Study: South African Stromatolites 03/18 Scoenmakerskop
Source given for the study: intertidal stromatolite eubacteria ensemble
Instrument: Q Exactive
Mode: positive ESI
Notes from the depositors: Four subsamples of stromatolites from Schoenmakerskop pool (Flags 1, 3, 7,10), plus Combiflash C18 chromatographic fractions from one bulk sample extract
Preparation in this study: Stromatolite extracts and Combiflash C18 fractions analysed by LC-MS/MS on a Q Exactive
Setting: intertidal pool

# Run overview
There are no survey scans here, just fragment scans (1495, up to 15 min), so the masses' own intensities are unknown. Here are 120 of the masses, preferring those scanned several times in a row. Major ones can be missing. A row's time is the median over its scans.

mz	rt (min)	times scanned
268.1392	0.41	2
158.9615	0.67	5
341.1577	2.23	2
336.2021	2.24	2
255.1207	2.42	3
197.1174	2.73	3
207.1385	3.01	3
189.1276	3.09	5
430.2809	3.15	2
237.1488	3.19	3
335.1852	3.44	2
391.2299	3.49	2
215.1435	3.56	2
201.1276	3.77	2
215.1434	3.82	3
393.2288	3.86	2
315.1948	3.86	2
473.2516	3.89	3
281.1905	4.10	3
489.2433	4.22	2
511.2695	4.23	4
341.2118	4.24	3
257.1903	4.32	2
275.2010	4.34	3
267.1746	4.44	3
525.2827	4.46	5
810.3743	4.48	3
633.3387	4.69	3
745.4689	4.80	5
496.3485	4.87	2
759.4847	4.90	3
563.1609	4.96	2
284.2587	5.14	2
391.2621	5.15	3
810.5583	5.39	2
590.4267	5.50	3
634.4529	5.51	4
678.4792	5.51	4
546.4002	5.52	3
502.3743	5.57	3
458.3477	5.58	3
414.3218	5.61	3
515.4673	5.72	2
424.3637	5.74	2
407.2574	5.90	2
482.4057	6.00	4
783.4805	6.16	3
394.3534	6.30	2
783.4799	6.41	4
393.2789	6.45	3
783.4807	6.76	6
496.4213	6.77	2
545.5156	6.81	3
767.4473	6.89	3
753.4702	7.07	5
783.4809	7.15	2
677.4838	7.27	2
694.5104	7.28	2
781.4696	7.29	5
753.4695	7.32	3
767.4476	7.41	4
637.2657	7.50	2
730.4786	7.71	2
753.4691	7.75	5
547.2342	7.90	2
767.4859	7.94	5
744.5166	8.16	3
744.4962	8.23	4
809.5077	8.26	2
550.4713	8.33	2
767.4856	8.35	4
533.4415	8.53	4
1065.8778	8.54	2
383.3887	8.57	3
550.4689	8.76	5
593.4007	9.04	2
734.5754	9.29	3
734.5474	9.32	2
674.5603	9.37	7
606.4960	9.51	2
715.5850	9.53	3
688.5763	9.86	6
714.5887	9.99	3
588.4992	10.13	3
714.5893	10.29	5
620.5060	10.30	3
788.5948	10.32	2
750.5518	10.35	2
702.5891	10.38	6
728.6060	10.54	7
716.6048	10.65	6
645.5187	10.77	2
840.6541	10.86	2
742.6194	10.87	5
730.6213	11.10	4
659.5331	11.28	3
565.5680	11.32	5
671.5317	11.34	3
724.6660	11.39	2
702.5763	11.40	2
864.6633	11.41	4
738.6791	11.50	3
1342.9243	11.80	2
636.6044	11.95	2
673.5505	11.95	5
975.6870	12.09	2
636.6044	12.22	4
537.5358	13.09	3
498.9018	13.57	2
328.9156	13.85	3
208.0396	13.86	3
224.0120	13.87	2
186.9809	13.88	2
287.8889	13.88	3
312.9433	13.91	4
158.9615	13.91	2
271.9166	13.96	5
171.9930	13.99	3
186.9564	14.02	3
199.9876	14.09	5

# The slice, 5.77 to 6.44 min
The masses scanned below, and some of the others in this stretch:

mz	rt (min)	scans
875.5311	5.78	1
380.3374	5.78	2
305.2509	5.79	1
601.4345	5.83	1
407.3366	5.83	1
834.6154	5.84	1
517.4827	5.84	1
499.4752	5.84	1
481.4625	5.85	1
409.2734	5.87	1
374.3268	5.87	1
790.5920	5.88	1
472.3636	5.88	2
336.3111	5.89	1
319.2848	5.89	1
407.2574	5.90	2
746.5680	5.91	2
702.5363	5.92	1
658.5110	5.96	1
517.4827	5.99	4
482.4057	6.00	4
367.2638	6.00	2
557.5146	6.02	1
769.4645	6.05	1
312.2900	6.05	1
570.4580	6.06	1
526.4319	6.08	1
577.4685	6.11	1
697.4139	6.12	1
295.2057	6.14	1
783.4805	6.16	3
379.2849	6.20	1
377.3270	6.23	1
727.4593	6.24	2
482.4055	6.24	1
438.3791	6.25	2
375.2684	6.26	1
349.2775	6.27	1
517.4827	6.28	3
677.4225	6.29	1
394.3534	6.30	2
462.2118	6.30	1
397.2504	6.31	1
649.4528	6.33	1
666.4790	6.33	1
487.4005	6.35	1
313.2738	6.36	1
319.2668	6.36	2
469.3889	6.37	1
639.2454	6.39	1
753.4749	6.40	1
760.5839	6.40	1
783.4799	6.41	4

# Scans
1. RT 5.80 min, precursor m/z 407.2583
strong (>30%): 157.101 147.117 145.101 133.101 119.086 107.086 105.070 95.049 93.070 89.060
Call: Ion formula probably C27H35O3+. Confidence 0.84.
Assigned peaks:
  93.070: C7H9+
  95.049: C6H7O+
  105.070: C8H9+
  107.086: C8H11+
  119.086: C9H11+
  133.101: C10H13+
  145.101: C11H13+
  147.117: C11H15+
  157.101: C12H13+

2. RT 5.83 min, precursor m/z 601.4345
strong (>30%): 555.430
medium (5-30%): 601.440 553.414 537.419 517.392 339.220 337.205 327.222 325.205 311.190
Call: Losses from the precursor: CH2O2 to 555.430, CH2O2 + H2O to 537.419.

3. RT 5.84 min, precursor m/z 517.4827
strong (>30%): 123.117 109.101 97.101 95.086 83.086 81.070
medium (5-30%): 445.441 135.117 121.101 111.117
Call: Likely formula C31H64O5 ([M+H]+, ion C31H65O5+). Confidence 0.97. Likely class: Fatty Acyls.
Assigned peaks:
  81.070: C6H9+
  83.086: C6H11+
  95.086: C7H11+
  97.101: C7H13+
  109.101: C8H13+
  111.117: C8H15+
  121.101: C9H13+
  123.117: C9H15+
  135.117: C10H15+
  445.441: C31H57O+

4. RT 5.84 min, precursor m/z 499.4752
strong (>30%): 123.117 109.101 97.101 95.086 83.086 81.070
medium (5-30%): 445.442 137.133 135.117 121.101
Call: Composition C31H63O4+; not identified further. Confidence 1.00.
Assigned peaks:
  81.070: C6H9+
  83.086: C6H11+
  95.086: C7H11+
  97.101: C7H13+
  109.101: C8H13+
  121.101: C9H13+
  123.117: C9H15+
  135.117: C10H15+
  137.133: C10H17+
  445.442: C31H57O+ (loss of 3 H2O)

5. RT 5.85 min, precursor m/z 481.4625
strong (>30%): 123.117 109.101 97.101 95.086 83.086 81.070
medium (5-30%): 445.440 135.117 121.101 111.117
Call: Composition C31H61O3+; not identified further. Confidence 0.99.
Ranked candidates:
  0.06 19,27-dimethyl-28-oxononacosanoic acid, CC(=O)C(C)CCCCCCCC(C)CCCCCCCCCCCCCCCCCC(=O)O as [M+H]+
  0.04 cyclohentriacontane-1,1,2,2-tetrol, OC1(O)CCCCCCCCCCCCCCCCCCCCCCCCCCCCCC1(O)O as [M+H-H2O]+
  0.90 something else
Assigned peaks:
  81.070: C6H9+
  83.086: C6H11+
  95.086: C7H11+
  97.101: C7H13+
  109.101: C8H13+
  111.117: C8H15+
  121.101: C9H13+
  123.117: C9H15+
  135.117: C10H15+
  445.440: C31H57O+ (loss of 2 H2O)

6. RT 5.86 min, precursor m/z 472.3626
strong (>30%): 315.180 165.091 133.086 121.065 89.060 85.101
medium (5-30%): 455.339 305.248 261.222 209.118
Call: Likely formula C26H46O6 ([M+NH4]+, ion C26H50NO6+). Confidence 1.00. Likely class: Benzene and substituted derivatives.
Ranked candidates for C26H46O6 [M+NH4]+:
  0.07 CCCCCCCC(C)(C)c1ccc(OCCOCCOCCOCCOCCO)cc1 (in silico)
  0.06 CCCCCCCCCCc1ccc(OCCOCCOCCOCCOCCO)cc1 (in silico)
  0.87 something else
Assigned peaks:
  85.101: C6H13+
  121.065: C8H9O+
  165.091: C10H13O2+
  209.118: C12H17O3+
  315.180: C16H27O6+
  455.339: C26H47O6+ (loss of NH3)

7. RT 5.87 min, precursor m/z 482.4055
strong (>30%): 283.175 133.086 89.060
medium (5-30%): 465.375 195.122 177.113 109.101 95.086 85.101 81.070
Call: Likely formula C25H52O7 ([M+NH4]+, ion C25H56NO7+). Confidence 0.96. Likely class: Organooxygen compounds.
Assigned peaks:
  81.070: C6H9+
  85.101: C6H13+
  95.086: C7H11+
  109.101: C8H13+
  195.122: C8H19O5+
  283.175: C12H27O7+

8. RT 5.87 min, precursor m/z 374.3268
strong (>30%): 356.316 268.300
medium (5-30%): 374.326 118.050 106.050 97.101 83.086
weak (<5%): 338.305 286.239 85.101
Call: Likely formula C21H43NO4 ([M+H]+, ion C21H44NO4+). Confidence 0.98.
Assigned peaks:
  83.086: C6H11+
  97.101: C7H13+
  106.050: C3H8NO3+
  118.050: C4H8NO3+
  268.300: C18H38N+
  356.316: C21H42NO3+ (loss of H2O)
  374.326: precursor

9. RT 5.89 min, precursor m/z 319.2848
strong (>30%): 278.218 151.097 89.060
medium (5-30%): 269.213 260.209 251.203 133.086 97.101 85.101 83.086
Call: Tentatively Triethylene Glycol Monododecyl Ether, CCCCCCCCCCCCOCCOCCOCCO or a related isomer (C18H38O4, [M+H]+). Confidence 0.67.
Assigned peaks:
  83.086: C6H11+
  85.101: C6H13+
  97.101: C7H13+
  151.097: C6H15O4+

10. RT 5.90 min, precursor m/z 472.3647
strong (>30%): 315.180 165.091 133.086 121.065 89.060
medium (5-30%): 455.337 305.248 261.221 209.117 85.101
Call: Likely formula C26H46O6 ([M+NH4]+, ion C26H50NO6+). Confidence 0.99. Likely class: Benzene and substituted derivatives.
Ranked candidates for C26H46O6 [M+NH4]+:
  0.07 CCCCCCCC(C)(C)c1ccc(OCCOCCOCCOCCOCCO)cc1 (in silico)
  0.06 CCCCCCCCCCc1ccc(OCCOCCOCCOCCOCCO)cc1 (in silico)
  0.87 something else
Assigned peaks:
  85.101: C6H13+
  121.065: C8H9O+
  165.091: C10H13O2+
  209.117: C12H17O3+
  315.180: C16H27O6+
  455.337: C26H47O6+ (loss of NH3)

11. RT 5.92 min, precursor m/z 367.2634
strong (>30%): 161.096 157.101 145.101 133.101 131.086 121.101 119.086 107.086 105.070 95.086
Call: Composition C25H35O2+; not identified further. Confidence 0.99. Likely class: Prenol lipids.
Ranked candidates:
  0.19 CC(C=O)=CC=CC=C(C)C=CC=C(C)C=CC1C(C)=CC(O)CC1(C)C as [M+H]+
  0.08 CC(C=O)=CC=CC=C(C)C=CC=C(C)C=CC1(O)C(C)(C)CCCC1(C)O as [M+H-H2O]+
  0.73 something else
Assigned peaks:
  95.086: C7H11+
  105.070: C8H9+
  107.086: C8H11+
  119.086: C9H11+
  121.101: C9H13+
  131.086: C10H11+
  133.101: C10H13+
  145.101: C11H13+
  157.101: C12H13+
  161.096: C11H13O+

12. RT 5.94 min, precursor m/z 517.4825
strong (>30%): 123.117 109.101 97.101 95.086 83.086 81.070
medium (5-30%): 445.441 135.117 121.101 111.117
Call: Likely formula C31H64O5 ([M+H]+, ion C31H65O5+). Confidence 0.97. Likely class: Fatty Acyls.
Assigned peaks:
  81.070: C6H9+
  83.086: C6H11+
  95.086: C7H11+
  97.101: C7H13+
  109.101: C8H13+
  111.117: C8H15+
  121.101: C9H13+
  123.117: C9H15+
  135.117: C10H15+
  445.441: C31H57O+

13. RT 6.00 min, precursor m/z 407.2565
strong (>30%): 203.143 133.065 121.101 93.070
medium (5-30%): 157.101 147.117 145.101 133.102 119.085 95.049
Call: Likely formula C27H34O3 ([M+H]+, ion C27H35O3+). Confidence 0.94. Likely class: Prenol lipids.
Ranked candidates for C27H34O3 [M+H]+:
  0.18 CC(C=CC=O)=CC=CC=C(C)C=CC=C(C)C=CC1=C(C)C(=O)C(O)CC1(C)C
  0.82 something else
Assigned peaks:
  93.070: C7H9+
  95.049: C6H7O+
  119.085: C9H11+
  121.101: C9H13+
  133.065: C9H9O+
  133.102: C10H13+
  145.101: C11H13+
  147.117: C11H15+
  157.101: C12H13+
  203.143: C14H19O+

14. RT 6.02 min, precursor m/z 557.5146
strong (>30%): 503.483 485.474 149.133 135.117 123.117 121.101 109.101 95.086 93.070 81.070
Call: Likely formula C34H68O5 ([M+H]+, ion C34H69O5+). Confidence 0.97.
Ranked candidates for C34H68O5 [M+H]+:
  0.27 2-[2,2,3,3-tetrakis(2-hydroxyethyl)cyclotetracosyl]ethanol, OCCC1CCCCCCCCCCCCCCCCCCCCCC(CCO)(CCO)C1(CCO)CCO
  0.07 cyclotetratriacontane-1,1,2,2,3-pentol, OC1CCCCCCCCCCCCCCCCCCCCCCCCCCCCCCCC(O)(O)C1(O)O
  0.06 [2,2,3,3-tetrakis(hydroxymethyl)cyclononacosyl]methanol, OCC1CCCCCCCCCCCCCCCCCCCCCCCCCCC(CO)(CO)C1(CO)CO
  0.60 something else
Assigned peaks:
  81.070: C6H9+
  93.070: C7H9+
  95.086: C7H11+
  109.101: C8H13+
  121.101: C9H13+
  123.117: C9H15+
  135.117: C10H15+
  149.133: C11H17+
  485.474: C34H61O+
  503.483: C34H63O2+ (loss of 3 H2O)

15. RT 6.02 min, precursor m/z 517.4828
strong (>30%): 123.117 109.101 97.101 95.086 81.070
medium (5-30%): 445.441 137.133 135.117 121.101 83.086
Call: Likely formula C31H64O5 ([M+H]+, ion C31H65O5+). Confidence 0.97. Likely class: Fatty Acyls.
Assigned peaks:
  81.070: C6H9+
  83.086: C6H11+
  95.086: C7H11+
  97.101: C7H13+
  109.101: C8H13+
  121.101: C9H13+
  123.117: C9H15+
  135.117: C10H15+
  137.133: C10H17+
  445.441: C31H57O+

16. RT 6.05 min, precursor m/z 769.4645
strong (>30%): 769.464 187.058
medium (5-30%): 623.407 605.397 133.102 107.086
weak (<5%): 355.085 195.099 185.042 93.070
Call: Likely formula C46H66O8 ([M+Na]+, ion C46H66NaO8+). Confidence 0.80. Likely class: Prenol lipids. A better scan would help confirm this.
Assigned peaks:
  93.070: C7H9+
  107.086: C8H11+
  133.102: C10H13+
  185.042: C6H10NaO5+
  187.058: C6H12NaO5+
  195.099: C9H16NaO3+
  605.397: C40H54NaO3+
  623.407: C40H56NaO4+
  769.464: precursor

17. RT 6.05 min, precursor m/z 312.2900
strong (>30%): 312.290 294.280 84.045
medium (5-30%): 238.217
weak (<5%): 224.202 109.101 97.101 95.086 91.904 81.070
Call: Likely formula C19H37NO2 ([M+H]+, ion C19H38NO2+). Confidence 0.81.
Assigned peaks:
  81.070: C6H9+
  84.045: C4H6NO+
  95.086: C7H11+
  238.217: C15H28NO+ (loss of C4H10O)
  294.280: C19H36NO+ (loss of H2O)
  312.290: precursor

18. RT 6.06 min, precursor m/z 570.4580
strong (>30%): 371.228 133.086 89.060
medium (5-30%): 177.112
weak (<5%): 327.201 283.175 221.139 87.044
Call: Likely formula C29H60O9 ([M+NH4]+, ion C29H64NO9+). Confidence 0.96. Likely class: Organooxygen compounds.
Ranked candidates for C29H60O9 [M+NH4]+:
  0.26 CCCCCCCCCCCC(C)OCCOCCOCCOCCOCCOCCOCCOCCO
  0.14 CCCCCCCCCCCCCOCCOCCOCCOCCOCCOCCOCCOCCO
  0.04 CCCCCCCCCCC(CC)OCCOCCOCCOCCOCCOCCOCCOCCO (in silico)
  0.03 CCCCCCC(CCCCCC)OCCOCCOCCOCCOCCOCCOCCOCCO (in silico)
  0.53 something else
Assigned peaks:
  87.044: C4H7O2+
  89.060: C4H9O2+
  133.086: C6H13O3+
  177.112: C8H17O4+
  371.228: C16H35O9+

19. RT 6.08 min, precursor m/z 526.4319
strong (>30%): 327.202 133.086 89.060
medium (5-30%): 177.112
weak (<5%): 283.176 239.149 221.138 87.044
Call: Likely formula C27H56O8 ([M+NH4]+, ion C27H60NO8+). Confidence 0.99. Likely class: Organooxygen compounds.
Ranked candidates for C27H56O8 [M+NH4]+:
  0.19 CCCCCCCCCCCCCOCCOCCOCCOCCOCCOCCOCCO
  0.10 CCCCCCCCCCCC(C)OCCOCCOCCOCCOCCOCCOCCO (in silico)
  0.71 something else
Assigned peaks:
  283.176: C12H27O7+
  327.202: C14H31O8+

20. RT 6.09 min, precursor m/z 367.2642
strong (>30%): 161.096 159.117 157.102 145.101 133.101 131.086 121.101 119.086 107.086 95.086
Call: Composition C25H35O2+; not identified further. Confidence 0.99. Likely class: Prenol lipids.
Assigned peaks:
  95.086: C7H11+
  107.086: C8H11+
  119.086: C9H11+
  121.101: C9H13+
  131.086: C10H11+
  133.101: C10H13+
  145.101: C11H13+
  157.102: C12H13+
  159.117: C12H15+
  161.096: C11H13O+

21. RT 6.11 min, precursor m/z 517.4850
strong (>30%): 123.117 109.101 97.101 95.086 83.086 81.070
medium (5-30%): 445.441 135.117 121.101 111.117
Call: Likely formula C31H64O5 ([M+H]+, ion C31H65O5+). Confidence 0.97.
Assigned peaks:
  81.070: C6H9+
  83.086: C6H11+
  95.086: C7H11+
  97.101: C7H13+
  109.101: C8H13+
  111.117: C8H15+
  121.101: C9H13+
  123.117: C9H15+
  135.117: C10H15+
  445.441: C31H57O+

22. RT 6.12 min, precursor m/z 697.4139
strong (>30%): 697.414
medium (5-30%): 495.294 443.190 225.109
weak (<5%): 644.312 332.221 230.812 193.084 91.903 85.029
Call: Candidate ion formulas, none certain: C35H62NaO12+, score 0.34. Low-mass fragments fit 85.029 C4H5O2+.

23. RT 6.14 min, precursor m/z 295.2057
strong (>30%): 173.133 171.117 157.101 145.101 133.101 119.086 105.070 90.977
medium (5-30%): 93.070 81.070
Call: Composition C21H27O+; not identified further. Confidence 1.00.
Assigned peaks:
  81.070: C6H9+
  93.070: C7H9+
  105.070: C8H9+
  119.086: C9H11+
  133.101: C10H13+
  145.101: C11H13+
  157.101: C12H13+
  171.117: C13H15+
  173.133: C13H17+

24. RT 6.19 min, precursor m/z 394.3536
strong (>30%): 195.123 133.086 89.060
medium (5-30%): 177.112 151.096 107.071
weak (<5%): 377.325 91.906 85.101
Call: Likely formula C21H44O5 ([M+NH4]+, ion C21H48NO5+). Confidence 0.98.
Ranked candidates for C21H44O5 [M+NH4]+:
  0.13 2-[2-[2-(2-tridecoxyethoxy)ethoxy]ethoxy]ethanol, CCCCCCCCCCCCCOCCOCCOCCOCCO
  0.06 2-[2-[2-(2-tridecan-7-yloxyethoxy)ethoxy]ethoxy]ethanol, CCCCCCC(CCCCCC)OCCOCCOCCOCCO
  0.04 CCCCCCCCCCCC(C)OCCOCCOCCOCCO (in silico)
  0.77 something else
Assigned peaks:
  107.071: C4H11O3+
  151.096: C6H15O4+
  195.123: C8H19O5+

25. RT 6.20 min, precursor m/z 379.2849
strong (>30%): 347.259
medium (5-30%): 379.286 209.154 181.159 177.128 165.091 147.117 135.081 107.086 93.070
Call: Composition C23H39O4+; not identified further. Confidence 0.99.
Assigned peaks:
  93.070: C7H9+
  107.086: C8H11+
  135.081: C9H11O+
  147.117: C11H15+
  165.091: C10H13O2+
  177.128: C12H17O+
  181.159: C12H21O+
  209.154: C13H21O2+
  347.259: C22H35O3+ (loss of CH4O)
  379.286: precursor

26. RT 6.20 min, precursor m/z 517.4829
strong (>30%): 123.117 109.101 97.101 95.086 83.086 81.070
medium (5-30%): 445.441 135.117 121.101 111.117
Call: Likely formula C31H64O5 ([M+H]+, ion C31H65O5+). Confidence 0.97. Likely class: Fatty Acyls.
Assigned peaks:
  81.070: C6H9+
  83.086: C6H11+
  95.086: C7H11+
  97.101: C7H13+
  109.101: C8H13+
  111.117: C8H15+
  121.101: C9H13+
  123.117: C9H15+
  135.117: C10H15+
  445.441: C31H57O+

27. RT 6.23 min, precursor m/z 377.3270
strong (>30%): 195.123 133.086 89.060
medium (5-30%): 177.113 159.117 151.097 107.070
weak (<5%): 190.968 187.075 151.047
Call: Comes out with scan 24, and together they fit one molecule, C21H44O5, as [M+NH4]+ there and [M+H]+ here. So this ion is probably C21H45O5+.
Ranked candidates for C21H44O5 [M+H]+:
  0.46 2-[2-[2-(2-tridecoxyethoxy)ethoxy]ethoxy]ethanol, CCCCCCCCCCCCCOCCOCCOCCOCCO
  0.03 2-[2-[2-[2-(11-methyldodecoxy)ethoxy]ethoxy]ethoxy]ethanol, CC(C)CCCCCCCCCCOCCOCCOCCOCCO
  0.51 something else
Assigned peaks:
  107.070: C4H11O3+
  151.097: C6H15O4+
  159.117: C12H15+
  195.123: C8H19O5+

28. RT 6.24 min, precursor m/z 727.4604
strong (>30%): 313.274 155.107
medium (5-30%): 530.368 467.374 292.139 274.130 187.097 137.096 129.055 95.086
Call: Low-mass fragments fit 155.107 C9H15O2+, 137.096 C9H13O+, 129.055 C6H9O3+, 95.086 C7H11+.

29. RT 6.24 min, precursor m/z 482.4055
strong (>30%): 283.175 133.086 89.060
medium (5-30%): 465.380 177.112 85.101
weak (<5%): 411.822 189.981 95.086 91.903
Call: Likely formula C25H52O7 ([M+NH4]+, ion C25H56NO7+). Confidence 0.92.
Ranked candidates for C25H52O7 [M+NH4]+:
  0.28 CCCCCCCCCCCCCOCCOCCOCCOCCOCCOCCO
  0.06 CCCCCCCCCCCC(C)OCCOCCOCCOCCOCCOCCO (in silico)
  0.66 something else
Assigned peaks:
  85.101: C6H13+
  283.175: C12H27O7+
  465.380: C25H53O7+ (loss of NH3)

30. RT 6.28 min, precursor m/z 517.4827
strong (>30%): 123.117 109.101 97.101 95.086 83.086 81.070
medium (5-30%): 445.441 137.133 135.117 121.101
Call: Likely formula C31H64O5 ([M+H]+, ion C31H65O5+). Confidence 0.97.
Assigned peaks:
  81.070: C6H9+
  83.086: C6H11+
  95.086: C7H11+
  97.101: C7H13+
  109.101: C8H13+
  121.101: C9H13+
  123.117: C9H15+
  135.117: C10H15+
  137.133: C10H17+
  445.441: C31H57O+

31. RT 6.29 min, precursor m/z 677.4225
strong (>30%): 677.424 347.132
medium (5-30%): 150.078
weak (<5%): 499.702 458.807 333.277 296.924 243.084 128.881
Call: Ion formula probably C42H59O7+. The selected precursor is its M+2 isotope peak.

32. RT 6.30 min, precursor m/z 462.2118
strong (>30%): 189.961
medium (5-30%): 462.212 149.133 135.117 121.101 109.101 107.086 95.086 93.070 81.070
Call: Low-mass fragments fit 149.133 C11H17+, 135.117 C10H15+, 121.101 C9H13+, 109.101 C8H13+, 107.086 C8H11+, 95.086 C7H11+, 93.070 C7H9+, 81.070 C6H9+.

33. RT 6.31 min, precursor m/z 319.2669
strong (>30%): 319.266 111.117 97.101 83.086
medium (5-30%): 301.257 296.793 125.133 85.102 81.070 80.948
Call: Likely formula C18H38O2S ([M+H]+, ion C18H39O2S+). Confidence 0.86.
Assigned peaks:
  81.070: C6H9+
  83.086: C6H11+
  85.102: C6H13+
  97.101: C7H13+
  111.117: C8H15+
  125.133: C9H17+
  301.257: C18H37OS+ (loss of H2O)
  319.266: precursor

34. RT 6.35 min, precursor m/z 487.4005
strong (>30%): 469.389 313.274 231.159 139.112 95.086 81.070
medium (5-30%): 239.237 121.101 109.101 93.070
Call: Ion formula probably C28H55O6+.
Assigned peaks:
  81.070: C6H9+
  93.070: C7H9+
  95.086: C7H11+
  109.101: C8H13+
  121.101: C9H13+
  139.112: C9H15O+
  231.159: C12H23O4+
  239.237: C16H31O+
  313.274: C19H37O3+
  469.389: C28H53O5+ (loss of H2O)

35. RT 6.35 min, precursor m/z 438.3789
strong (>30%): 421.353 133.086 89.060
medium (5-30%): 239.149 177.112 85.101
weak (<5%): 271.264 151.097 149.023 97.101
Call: Likely formula C23H48O6 ([M+NH4]+, ion C23H52NO6+). Confidence 0.99. Likely class: Organooxygen compounds.
Assigned peaks:
  85.101: C6H13+
  151.097: C6H15O4+
  239.149: C10H23O6+
  421.353: C23H49O6+ (loss of NH3)

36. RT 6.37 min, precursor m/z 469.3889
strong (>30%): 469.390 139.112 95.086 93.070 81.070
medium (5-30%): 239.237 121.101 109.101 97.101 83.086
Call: Ion formula probably C28H53O5+. Confidence 0.61.
Assigned peaks:
  81.070: C6H9+
  83.086: C6H11+
  93.070: C7H9+
  95.086: C7H11+
  97.101: C7H13+
  109.101: C8H13+
  121.101: C9H13+
  139.112: C9H15O+
  239.237: C16H31O+
  469.390: precursor

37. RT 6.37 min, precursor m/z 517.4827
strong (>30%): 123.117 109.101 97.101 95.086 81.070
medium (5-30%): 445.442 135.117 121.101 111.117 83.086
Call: Likely formula C31H64O5 ([M+H]+, ion C31H65O5+). Confidence 0.97. Likely class: Fatty Acyls.
Assigned peaks:
  81.070: C6H9+
  83.086: C6H11+
  95.086: C7H11+
  97.101: C7H13+
  109.101: C8H13+
  111.117: C8H15+
  121.101: C9H13+
  123.117: C9H15+
  135.117: C10H15+
  445.442: C31H57O+

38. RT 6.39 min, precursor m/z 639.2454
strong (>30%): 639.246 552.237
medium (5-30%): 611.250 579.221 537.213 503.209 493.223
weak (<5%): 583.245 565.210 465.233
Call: Candidate ion formulas, none certain: C35H35N4O8+, score 0.16. Losses from the precursor: CO to 611.250.

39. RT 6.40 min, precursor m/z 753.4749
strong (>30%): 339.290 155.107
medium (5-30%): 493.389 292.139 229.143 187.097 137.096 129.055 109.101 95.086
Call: Candidate ion formulas, none certain: C36H69N2O14+, score 0.22. Low-mass fragments fit 155.107 C9H15O2+, 137.096 C9H13O+, 129.055 C6H9O3+, 109.101 C8H13+, 95.086 C7H11+.

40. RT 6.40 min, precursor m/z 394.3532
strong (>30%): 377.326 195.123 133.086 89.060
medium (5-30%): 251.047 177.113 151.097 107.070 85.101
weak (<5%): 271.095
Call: Likely formula C21H44O5 ([M+NH4]+, ion C21H48NO5+). Confidence 0.94. Likely class: Organooxygen compounds.
Ranked candidates for C21H44O5 [M+NH4]+:
  0.13 2-[2-[2-(2-tridecoxyethoxy)ethoxy]ethoxy]ethanol, CCCCCCCCCCCCCOCCOCCOCCOCCO
  0.06 2-[2-[2-(2-tridecan-7-yloxyethoxy)ethoxy]ethoxy]ethanol, CCCCCCC(CCCCCC)OCCOCCOCCOCCO
  0.04 CCCCCCCCCCCC(C)OCCOCCOCCOCCO (in silico)
  0.77 something else
Assigned peaks:
  85.101: C6H13+
  107.070: C4H11O3+
  151.097: C6H15O4+
  195.123: C8H19O5+
  377.326: C21H45O5+ (loss of NH3)

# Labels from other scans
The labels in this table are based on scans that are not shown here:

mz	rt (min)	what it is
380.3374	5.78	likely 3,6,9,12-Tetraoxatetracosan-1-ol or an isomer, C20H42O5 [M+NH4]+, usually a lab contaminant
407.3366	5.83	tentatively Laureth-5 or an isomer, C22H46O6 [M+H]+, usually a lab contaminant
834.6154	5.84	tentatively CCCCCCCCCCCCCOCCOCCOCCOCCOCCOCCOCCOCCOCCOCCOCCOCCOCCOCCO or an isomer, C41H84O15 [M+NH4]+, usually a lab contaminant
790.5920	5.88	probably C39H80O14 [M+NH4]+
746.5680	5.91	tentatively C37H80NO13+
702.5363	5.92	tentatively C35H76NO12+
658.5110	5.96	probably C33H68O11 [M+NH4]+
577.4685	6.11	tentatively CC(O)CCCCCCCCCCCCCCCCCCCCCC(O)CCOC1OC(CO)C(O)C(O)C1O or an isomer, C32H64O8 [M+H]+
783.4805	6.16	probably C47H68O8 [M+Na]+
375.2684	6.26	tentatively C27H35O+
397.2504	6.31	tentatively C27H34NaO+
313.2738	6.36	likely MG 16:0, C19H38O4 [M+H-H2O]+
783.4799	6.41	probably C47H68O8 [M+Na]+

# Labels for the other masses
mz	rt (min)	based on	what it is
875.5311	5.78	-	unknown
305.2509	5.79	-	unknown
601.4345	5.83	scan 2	unknown
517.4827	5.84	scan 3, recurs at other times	probably C31H64O5 [M+H]+ (perhaps background, or a peak's tail)
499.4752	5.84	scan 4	C31H63O4+
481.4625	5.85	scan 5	C31H61O3+
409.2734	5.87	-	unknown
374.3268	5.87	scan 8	probably C21H43NO4 [M+H]+
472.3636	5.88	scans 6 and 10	probably C26H46O6 [M+NH4]+
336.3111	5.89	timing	probably [M+NH4]+ of the molecule that gives 319.2848 (tentatively Triethylene Glycol Monododecyl Ether or an isomer), usually a lab contaminant
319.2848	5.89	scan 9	tentatively Triethylene Glycol Monododecyl Ether or an isomer, C18H38O4 [M+H]+, usually a lab contaminant
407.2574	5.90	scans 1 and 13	probably C27H34O3 [M+H]+
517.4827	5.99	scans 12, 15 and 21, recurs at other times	probably C31H64O5 [M+H]+ (perhaps background, or a peak's tail)
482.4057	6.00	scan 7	probably C25H52O7 [M+NH4]+, in a PEG-type series, so probably a contaminant
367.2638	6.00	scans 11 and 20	C25H35O2+
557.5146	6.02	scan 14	probably C34H68O5 [M+H]+
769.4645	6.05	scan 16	probably C46H66O8 [M+Na]+
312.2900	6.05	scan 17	probably C19H37NO2 [M+H]+
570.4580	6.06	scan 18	probably C29H60O9 [M+NH4]+, in a PEG-type series, so probably a contaminant
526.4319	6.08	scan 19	probably C27H56O8 [M+NH4]+, in a PEG-type series, so probably a contaminant
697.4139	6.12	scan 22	unknown
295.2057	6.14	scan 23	C21H27O+
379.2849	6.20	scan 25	C23H39O4+
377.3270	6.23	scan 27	probably C21H44O5 [M+H]+
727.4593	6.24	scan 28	unknown
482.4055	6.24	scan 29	probably C25H52O7 [M+NH4]+, in a PEG-type series, so probably a contaminant
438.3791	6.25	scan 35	probably C23H48O6 [M+NH4]+, in a PEG-type series, so probably a contaminant
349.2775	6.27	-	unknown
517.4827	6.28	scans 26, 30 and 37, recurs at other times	probably C31H64O5 [M+H]+ (perhaps background, or a peak's tail)
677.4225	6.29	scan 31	perhaps an isotope peak of C42H59O7+
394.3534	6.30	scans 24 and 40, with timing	probably [M+NH4]+ of the molecule that gives 377.3270 (C21H44O5)
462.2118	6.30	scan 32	unknown
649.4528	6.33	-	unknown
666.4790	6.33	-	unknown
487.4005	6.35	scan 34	tentatively C28H55O6+
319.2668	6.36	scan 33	probably C18H38O2S [M+H]+
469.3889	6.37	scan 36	tentatively C28H53O5+
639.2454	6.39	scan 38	unknown
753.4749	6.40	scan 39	unknown
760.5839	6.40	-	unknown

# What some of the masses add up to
- At 5.89 min, 2 masses probably come from one molecule, tentatively Triethylene Glycol Monododecyl Ether or an isomer (C18H38O4), usually a lab contaminant: 319.2848 [M+H]+ and 336.3111 [M+NH4]+.
- At 6.23 min, 2 masses probably come from one molecule, C21H44O5: 377.3270 [M+H]+ and 394.3534 [M+NH4]+.